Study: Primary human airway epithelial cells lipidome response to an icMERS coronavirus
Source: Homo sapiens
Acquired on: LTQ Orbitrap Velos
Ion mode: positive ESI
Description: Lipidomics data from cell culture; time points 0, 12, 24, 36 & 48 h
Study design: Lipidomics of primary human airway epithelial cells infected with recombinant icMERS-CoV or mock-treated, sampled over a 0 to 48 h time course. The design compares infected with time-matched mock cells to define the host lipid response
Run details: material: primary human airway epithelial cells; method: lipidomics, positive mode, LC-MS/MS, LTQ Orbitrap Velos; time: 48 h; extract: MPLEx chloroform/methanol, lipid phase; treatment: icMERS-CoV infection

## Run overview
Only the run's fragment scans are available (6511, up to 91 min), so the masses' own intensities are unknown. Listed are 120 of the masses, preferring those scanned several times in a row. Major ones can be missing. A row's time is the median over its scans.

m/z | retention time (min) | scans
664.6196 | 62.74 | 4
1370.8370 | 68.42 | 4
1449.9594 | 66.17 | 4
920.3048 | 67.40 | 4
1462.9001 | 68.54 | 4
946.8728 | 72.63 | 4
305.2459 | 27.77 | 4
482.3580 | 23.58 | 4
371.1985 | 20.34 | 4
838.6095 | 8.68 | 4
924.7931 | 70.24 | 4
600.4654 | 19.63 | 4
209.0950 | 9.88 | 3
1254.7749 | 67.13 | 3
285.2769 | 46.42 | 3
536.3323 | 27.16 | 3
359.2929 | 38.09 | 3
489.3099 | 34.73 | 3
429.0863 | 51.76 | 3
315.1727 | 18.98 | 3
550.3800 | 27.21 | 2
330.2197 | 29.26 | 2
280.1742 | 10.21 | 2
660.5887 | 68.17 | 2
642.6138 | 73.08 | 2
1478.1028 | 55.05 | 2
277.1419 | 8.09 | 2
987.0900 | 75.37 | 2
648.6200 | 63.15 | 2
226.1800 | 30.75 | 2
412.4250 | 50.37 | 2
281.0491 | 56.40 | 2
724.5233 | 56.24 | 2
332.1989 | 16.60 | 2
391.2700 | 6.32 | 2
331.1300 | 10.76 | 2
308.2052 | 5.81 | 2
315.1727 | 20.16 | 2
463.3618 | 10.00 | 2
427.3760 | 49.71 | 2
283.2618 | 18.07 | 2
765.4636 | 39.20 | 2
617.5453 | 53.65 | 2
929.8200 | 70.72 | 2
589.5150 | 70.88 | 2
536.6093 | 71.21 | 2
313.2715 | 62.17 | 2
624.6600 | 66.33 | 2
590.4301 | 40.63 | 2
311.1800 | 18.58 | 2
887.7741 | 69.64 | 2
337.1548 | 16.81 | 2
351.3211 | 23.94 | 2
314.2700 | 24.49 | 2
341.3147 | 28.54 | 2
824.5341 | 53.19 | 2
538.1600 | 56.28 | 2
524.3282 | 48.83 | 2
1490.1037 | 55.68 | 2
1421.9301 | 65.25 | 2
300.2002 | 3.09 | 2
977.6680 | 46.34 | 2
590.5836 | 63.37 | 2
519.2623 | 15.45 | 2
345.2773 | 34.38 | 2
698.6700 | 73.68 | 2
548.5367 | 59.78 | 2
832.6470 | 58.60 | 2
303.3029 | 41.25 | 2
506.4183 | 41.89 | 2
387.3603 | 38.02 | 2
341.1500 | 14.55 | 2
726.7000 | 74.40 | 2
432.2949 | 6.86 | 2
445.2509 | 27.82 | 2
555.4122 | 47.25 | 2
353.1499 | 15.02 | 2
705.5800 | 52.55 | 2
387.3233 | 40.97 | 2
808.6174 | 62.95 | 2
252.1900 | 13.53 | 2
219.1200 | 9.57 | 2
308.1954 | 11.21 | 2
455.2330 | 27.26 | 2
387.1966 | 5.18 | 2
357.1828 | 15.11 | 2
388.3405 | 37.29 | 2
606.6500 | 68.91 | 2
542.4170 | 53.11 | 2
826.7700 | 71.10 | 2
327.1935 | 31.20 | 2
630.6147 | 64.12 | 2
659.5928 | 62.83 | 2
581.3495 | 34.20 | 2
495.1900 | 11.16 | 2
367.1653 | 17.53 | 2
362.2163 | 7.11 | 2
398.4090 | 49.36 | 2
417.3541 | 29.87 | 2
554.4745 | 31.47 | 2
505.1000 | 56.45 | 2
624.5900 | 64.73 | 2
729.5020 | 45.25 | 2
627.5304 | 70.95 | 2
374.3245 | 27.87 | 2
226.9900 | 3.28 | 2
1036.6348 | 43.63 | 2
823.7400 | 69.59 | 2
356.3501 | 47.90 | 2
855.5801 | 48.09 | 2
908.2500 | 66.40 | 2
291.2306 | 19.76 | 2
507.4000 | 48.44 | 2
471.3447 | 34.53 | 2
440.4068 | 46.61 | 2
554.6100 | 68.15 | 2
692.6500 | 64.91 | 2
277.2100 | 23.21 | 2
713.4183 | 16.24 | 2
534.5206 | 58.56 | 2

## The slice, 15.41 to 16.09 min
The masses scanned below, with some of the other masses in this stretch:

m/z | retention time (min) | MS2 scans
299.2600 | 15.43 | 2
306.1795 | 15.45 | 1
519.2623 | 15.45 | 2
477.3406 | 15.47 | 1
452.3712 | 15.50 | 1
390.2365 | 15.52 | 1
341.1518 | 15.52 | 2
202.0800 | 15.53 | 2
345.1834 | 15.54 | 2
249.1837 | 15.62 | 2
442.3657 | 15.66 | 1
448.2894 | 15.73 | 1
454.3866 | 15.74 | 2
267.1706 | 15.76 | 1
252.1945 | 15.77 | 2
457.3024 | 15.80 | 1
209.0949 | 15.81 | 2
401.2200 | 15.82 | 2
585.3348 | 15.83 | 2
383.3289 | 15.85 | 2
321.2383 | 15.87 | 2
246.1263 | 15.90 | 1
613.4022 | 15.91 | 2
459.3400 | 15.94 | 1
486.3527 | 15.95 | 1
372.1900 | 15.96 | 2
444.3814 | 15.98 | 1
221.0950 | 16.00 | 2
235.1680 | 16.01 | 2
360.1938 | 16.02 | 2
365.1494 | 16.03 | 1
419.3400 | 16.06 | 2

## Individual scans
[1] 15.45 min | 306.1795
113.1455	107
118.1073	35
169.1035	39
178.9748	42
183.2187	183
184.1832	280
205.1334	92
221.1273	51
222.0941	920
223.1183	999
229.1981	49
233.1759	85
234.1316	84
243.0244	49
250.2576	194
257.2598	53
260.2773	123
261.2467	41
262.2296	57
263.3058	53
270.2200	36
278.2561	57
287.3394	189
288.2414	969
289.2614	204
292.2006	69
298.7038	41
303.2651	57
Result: Ion formula probably C16H24N3O3+.

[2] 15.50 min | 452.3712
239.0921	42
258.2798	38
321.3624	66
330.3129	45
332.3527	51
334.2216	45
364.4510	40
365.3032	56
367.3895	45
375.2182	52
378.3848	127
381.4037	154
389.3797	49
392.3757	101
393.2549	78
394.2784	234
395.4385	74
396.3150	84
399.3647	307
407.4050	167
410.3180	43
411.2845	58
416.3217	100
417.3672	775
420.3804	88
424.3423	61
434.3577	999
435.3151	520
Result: Ion formula probably C27H50NO4+.

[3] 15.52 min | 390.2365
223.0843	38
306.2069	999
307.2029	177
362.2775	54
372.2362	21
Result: Ion formula probably C21H32N3O4+. Another ion of the same compound would help confirm this.

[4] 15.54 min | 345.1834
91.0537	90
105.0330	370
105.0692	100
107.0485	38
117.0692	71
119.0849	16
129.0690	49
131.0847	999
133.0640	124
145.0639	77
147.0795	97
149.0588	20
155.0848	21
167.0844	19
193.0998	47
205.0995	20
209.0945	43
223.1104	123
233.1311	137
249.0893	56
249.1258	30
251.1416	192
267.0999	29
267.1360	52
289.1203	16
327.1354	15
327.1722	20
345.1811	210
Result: Ion formula probably C24H25O2+.
Assigned peaks:
  m/z 91.0537 C7H7+
  m/z 105.0330 C7H5O+
  m/z 105.0692 C8H9+
  m/z 117.0692 C9H9+
  m/z 129.0690 C10H9+
  m/z 131.0847 C10H11+
  m/z 133.0640 C9H9O+
  m/z 145.0639 C10H9O+
  m/z 147.0795 C10H11O+
  m/z 193.0998 C15H13+
  m/z 209.0945 C15H13O+
  m/z 223.1104 C16H15O+
  m/z 233.1311 C18H17+
  m/z 249.0893 C17H13O2+ loss of C7H12
  m/z 251.1416 C18H19O+ loss of C6H6O
  m/z 267.1360 C18H19O2+ loss of C6H6
  m/z 345.1811 C24H25O2+ precursor

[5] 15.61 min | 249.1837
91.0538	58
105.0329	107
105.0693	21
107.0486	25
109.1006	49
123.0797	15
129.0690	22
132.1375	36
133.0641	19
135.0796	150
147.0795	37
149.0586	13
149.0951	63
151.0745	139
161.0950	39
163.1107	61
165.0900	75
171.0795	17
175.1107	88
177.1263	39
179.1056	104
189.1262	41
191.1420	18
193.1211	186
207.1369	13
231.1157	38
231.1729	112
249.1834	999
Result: Ion C16H25O2+, likely [M+H]+ of C16H24O2; structure open.
Assigned peaks:
  m/z 91.0538 C7H7+
  m/z 105.0329 C7H5O+
  m/z 105.0693 C8H9+
  m/z 107.0486 C7H7O+
  m/z 109.1006 C8H13+
  m/z 123.0797 C8H11O+
  m/z 129.0690 C10H9+
  m/z 133.0641 C9H9O+
  m/z 135.0796 C9H11O+
  m/z 147.0795 C10H11O+
  m/z 149.0586 C9H9O2+
  m/z 149.0951 C10H13O+
  m/z 151.0745 C9H11O2+ loss of C7H14
  m/z 161.0950 C11H13O+ loss of C5H12O
  m/z 163.1107 C11H15O+ loss of C5H10O
  m/z 165.0900 C10H13O2+ loss of C6H12
  m/z 175.1107 C12H15O+ loss of C4H10O
  m/z 177.1263 C12H17O+ loss of C4H8O
  m/z 179.1056 C11H15O2+ loss of C5H10
  m/z 189.1262 C13H17O+ loss of C3H8O
  m/z 191.1420 C13H19O+ loss of C3H6O
  m/z 193.1211 C12H17O2+ loss of C4H8
  m/z 207.1369 C13H19O2+ loss of C3H6
  m/z 231.1729 C16H23O+ loss of H2O
  m/z 249.1834 C16H25O2+ precursor

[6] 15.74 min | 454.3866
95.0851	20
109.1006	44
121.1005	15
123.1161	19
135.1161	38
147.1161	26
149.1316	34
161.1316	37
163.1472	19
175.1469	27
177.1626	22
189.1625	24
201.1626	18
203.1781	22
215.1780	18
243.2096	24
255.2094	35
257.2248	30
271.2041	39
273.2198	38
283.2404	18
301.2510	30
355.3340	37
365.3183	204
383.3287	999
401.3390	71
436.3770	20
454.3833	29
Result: Precursor ion composition C27H52NO4+; no structure assigned.
Assigned peaks:
  m/z 109.1006 C8H13+
  m/z 365.3183 C27H41+
  m/z 383.3287 C27H43O+
  m/z 401.3390 C27H45O2+ loss of 2 H2O + NH3
  m/z 454.3833 C27H52NO4+ precursor

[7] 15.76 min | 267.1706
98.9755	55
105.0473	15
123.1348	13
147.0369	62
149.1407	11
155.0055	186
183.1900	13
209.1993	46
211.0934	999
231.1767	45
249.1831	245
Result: Composition C12H28O4P+; not identified further. A better scan would help confirm this. Some main peaks are unassigned, so the spectrum may be mixed.

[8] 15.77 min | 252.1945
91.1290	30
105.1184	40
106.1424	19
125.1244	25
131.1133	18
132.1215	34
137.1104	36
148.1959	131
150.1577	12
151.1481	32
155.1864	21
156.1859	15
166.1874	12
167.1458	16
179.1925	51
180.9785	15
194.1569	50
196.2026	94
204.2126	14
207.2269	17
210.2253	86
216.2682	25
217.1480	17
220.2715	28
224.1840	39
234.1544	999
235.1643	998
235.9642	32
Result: Ion formula probably C15H26NO2+. Some main peaks are unassigned, so the spectrum may be mixed.

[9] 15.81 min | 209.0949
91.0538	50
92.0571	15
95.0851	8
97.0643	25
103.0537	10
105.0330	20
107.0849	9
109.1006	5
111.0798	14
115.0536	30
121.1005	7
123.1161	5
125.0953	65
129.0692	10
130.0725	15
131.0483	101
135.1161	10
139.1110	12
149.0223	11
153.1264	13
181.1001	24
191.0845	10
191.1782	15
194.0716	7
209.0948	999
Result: Composition C15H13O+; not identified further.
Assigned peaks:
  m/z 91.0538 C7H7+
  m/z 103.0537 C8H7+
  m/z 105.0330 C7H5O+
  m/z 115.0536 C9H7+ loss of C6H6O
  m/z 129.0692 C10H9+ loss of C5H4O
  m/z 131.0483 C9H7O+ loss of C6H6
  m/z 181.1001 C14H13+ loss of CO
  m/z 191.0845 C15H11+ loss of H2O
  m/z 209.0948 C15H13O+ precursor

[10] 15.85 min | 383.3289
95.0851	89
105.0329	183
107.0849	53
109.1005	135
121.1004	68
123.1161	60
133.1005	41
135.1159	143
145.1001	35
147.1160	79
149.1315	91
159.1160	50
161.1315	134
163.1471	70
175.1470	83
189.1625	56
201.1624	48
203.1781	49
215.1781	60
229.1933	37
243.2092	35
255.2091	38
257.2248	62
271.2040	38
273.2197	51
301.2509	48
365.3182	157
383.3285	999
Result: Composition C27H43O+; not identified further. Class: Steroids and steroid derivatives.
Assigned peaks:
  m/z 95.0851 C7H11+
  m/z 105.0329 C7H5O+
  m/z 107.0849 C8H11+
  m/z 109.1005 C8H13+
  m/z 121.1004 C9H13+
  m/z 123.1161 C9H15+
  m/z 133.1005 C10H13+
  m/z 135.1159 C10H15+
  m/z 145.1001 C11H13+
  m/z 147.1160 C11H15+
  m/z 149.1315 C11H17+
  m/z 159.1160 C12H15+
  m/z 161.1315 C12H17+
  m/z 163.1471 C12H19+
  m/z 175.1470 C13H19+
  m/z 189.1625 C14H21+
  m/z 201.1624 C15H21+
  m/z 203.1781 C15H23+
  m/z 215.1781 C16H23+
  m/z 229.1933 C17H25+
  m/z 243.2092 C18H27+
  m/z 255.2091 C19H27+
  m/z 257.2248 C19H29+
  m/z 271.2040 C19H27O+
  m/z 273.2197 C19H29O+
  m/z 301.2509 C21H33O+ loss of C6H10
  m/z 365.3182 C27H41+ loss of H2O
  m/z 383.3285 C27H43O+ precursor

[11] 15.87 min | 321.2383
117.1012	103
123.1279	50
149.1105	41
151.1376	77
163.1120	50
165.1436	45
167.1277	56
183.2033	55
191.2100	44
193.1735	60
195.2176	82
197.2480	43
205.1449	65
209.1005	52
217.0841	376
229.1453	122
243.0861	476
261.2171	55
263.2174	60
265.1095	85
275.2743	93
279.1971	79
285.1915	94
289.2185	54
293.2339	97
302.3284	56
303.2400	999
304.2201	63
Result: Fragments with one fitting formula: 167.1277 C8H15N4+, 117.1012 C5H13N2O+.

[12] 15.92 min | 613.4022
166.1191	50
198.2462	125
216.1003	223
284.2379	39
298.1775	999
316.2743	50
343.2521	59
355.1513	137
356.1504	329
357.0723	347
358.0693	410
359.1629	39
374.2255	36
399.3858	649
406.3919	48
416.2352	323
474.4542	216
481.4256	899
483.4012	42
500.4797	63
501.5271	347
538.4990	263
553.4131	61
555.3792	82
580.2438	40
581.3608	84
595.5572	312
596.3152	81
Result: Ion formula probably C32H57N2O9+. A better scan would help confirm this.

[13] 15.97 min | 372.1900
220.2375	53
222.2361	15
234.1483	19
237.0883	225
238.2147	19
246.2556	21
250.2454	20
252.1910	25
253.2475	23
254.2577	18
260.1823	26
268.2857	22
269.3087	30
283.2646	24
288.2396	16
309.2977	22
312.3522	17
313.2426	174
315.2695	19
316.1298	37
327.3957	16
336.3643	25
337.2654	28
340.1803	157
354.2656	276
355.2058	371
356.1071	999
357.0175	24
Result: Ion formula probably C20H26N3O4+. A better scan would help confirm this. Some main peaks are unassigned, so the spectrum may be mixed.

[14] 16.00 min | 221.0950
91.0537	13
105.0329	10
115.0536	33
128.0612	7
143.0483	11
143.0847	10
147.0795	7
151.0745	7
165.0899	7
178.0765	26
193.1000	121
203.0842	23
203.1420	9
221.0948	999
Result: Composition C16H13O+; not identified further.
Assigned peaks:
  m/z 91.0537 C7H7+
  m/z 105.0329 C7H5O+
  m/z 115.0536 C9H7+
  m/z 143.0483 C10H7O+ loss of C6H6
  m/z 178.0765 C14H10+•
  m/z 193.1000 C15H13+ loss of CO
  m/z 203.0842 C16H11+ loss of H2O
  m/z 221.0948 C16H13O+ precursor

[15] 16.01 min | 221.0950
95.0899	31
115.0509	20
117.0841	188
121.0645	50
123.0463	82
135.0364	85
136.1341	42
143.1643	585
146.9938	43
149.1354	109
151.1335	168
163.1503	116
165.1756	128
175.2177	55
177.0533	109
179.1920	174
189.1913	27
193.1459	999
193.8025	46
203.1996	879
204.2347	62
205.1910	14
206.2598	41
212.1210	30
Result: Composition C16H13O+; not identified further. A better scan would help confirm this. Some main peaks are unassigned, so the spectrum may be mixed.

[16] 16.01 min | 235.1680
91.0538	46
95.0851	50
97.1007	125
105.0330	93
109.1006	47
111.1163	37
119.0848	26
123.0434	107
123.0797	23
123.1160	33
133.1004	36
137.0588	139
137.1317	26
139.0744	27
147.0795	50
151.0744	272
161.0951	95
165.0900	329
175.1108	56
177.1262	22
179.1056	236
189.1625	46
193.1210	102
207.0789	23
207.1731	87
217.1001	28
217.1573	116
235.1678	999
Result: Composition C15H23O2+; not identified further.
Assigned peaks:
  m/z 91.0538 C7H7+
  m/z 95.0851 C7H11+
  m/z 97.1007 C7H13+
  m/z 105.0330 C7H5O+
  m/z 109.1006 C8H13+
  m/z 111.1163 C8H15+
  m/z 119.0848 C9H11+
  m/z 123.0434 C7H7O2+
  m/z 123.0797 C8H11O+
  m/z 123.1160 C9H15+
  m/z 133.1004 C10H13+
  m/z 137.0588 C8H9O2+ loss of C7H14
  m/z 137.1317 C10H17+ loss of C5H6O2
  m/z 139.0744 C8H11O2+ loss of C7H12
  m/z 147.0795 C10H11O+ loss of C5H12O
  m/z 151.0744 C9H11O2+ loss of C6H12
  m/z 161.0951 C11H13O+ loss of C4H10O
  m/z 165.0900 C10H13O2+ loss of C5H10
  m/z 175.1108 C12H15O+ loss of C3H8O
  m/z 177.1262 C12H17O+ loss of C3H6O
  m/z 179.1056 C11H15O2+ loss of C4H8
  m/z 189.1625 C14H21+ loss of CH2O2
  m/z 193.1210 C12H17O2+ loss of C3H6
  m/z 207.1731 C14H23O+ loss of CO
  m/z 217.1573 C15H21O+ loss of H2O
  m/z 235.1678 C15H23O2+ precursor

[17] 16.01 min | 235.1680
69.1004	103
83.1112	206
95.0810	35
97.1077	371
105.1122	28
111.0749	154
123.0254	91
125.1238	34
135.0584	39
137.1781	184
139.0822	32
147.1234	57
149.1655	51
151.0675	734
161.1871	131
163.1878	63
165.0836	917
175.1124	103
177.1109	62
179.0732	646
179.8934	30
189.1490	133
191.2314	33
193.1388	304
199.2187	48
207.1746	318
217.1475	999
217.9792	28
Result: Composition C15H23O2+; not identified further. A better scan would help confirm this. Some main peaks are unassigned, so the spectrum may be mixed.

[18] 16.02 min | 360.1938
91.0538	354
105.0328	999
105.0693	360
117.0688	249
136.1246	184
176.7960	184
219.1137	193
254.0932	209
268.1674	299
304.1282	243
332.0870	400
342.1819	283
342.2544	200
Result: Ion formula probably C24H26NO2+.
Assigned peaks:
  m/z 91.0538 C7H7+
  m/z 105.0328 C7H5O+
  m/z 105.0693 C8H9+
  m/z 117.0688 C9H9+
  m/z 268.1674 C18H22NO+ loss of C6H4O
  m/z 342.1819 C24H24NO+ loss of H2O

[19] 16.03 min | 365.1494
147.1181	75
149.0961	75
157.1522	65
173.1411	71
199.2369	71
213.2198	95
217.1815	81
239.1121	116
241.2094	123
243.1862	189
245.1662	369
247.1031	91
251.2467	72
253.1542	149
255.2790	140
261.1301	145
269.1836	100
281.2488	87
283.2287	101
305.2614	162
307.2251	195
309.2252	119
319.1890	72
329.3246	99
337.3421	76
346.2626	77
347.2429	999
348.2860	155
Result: Ion formula probably C24H22NaO2+. Another ion of the same compound would help confirm this.

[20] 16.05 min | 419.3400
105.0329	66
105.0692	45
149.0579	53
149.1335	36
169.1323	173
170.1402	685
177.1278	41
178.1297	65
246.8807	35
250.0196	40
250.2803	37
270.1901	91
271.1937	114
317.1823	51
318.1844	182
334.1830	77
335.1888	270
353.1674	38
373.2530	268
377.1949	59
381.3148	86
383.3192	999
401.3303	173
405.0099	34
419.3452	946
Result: Precursor loses H2O to 401.3303, 2 H2O to 383.3192.

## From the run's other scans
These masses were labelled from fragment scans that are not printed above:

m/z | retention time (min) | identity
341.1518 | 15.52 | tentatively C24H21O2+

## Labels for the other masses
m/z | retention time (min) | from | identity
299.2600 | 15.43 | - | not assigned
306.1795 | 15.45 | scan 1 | tentatively C16H24N3O3+
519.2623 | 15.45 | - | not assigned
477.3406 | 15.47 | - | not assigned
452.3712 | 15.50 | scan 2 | tentatively C27H50NO4+
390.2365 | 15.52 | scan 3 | tentatively C21H32N3O4+
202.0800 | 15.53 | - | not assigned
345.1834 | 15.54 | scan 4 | tentatively C24H25O2+
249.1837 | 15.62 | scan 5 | probably C16H24O2 [M+H]+
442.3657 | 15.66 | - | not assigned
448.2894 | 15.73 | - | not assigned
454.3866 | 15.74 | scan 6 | C27H52NO4+
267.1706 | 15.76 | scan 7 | probably C12H28O4P+ (the spectrum may be mixed)
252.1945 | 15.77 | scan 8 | tentatively C15H26NO2+ (the spectrum may be mixed)
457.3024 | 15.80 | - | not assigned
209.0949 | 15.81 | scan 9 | C15H13O+
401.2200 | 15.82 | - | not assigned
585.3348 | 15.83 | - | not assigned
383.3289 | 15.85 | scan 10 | C27H43O+
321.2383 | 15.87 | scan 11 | not assigned
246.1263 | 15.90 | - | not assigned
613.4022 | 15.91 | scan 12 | tentatively C32H57N2O9+
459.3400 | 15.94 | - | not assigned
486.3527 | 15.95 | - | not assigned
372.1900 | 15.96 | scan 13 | tentatively C20H26N3O4+ (the spectrum may be mixed)
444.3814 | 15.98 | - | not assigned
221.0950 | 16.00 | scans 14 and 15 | C16H13O+
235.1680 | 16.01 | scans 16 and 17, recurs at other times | C15H23O2+ (perhaps background, or a peak's tail)
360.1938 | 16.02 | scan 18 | tentatively C24H26NO2+
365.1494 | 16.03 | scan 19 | tentatively C24H22NaO2+
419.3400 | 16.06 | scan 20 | not assigned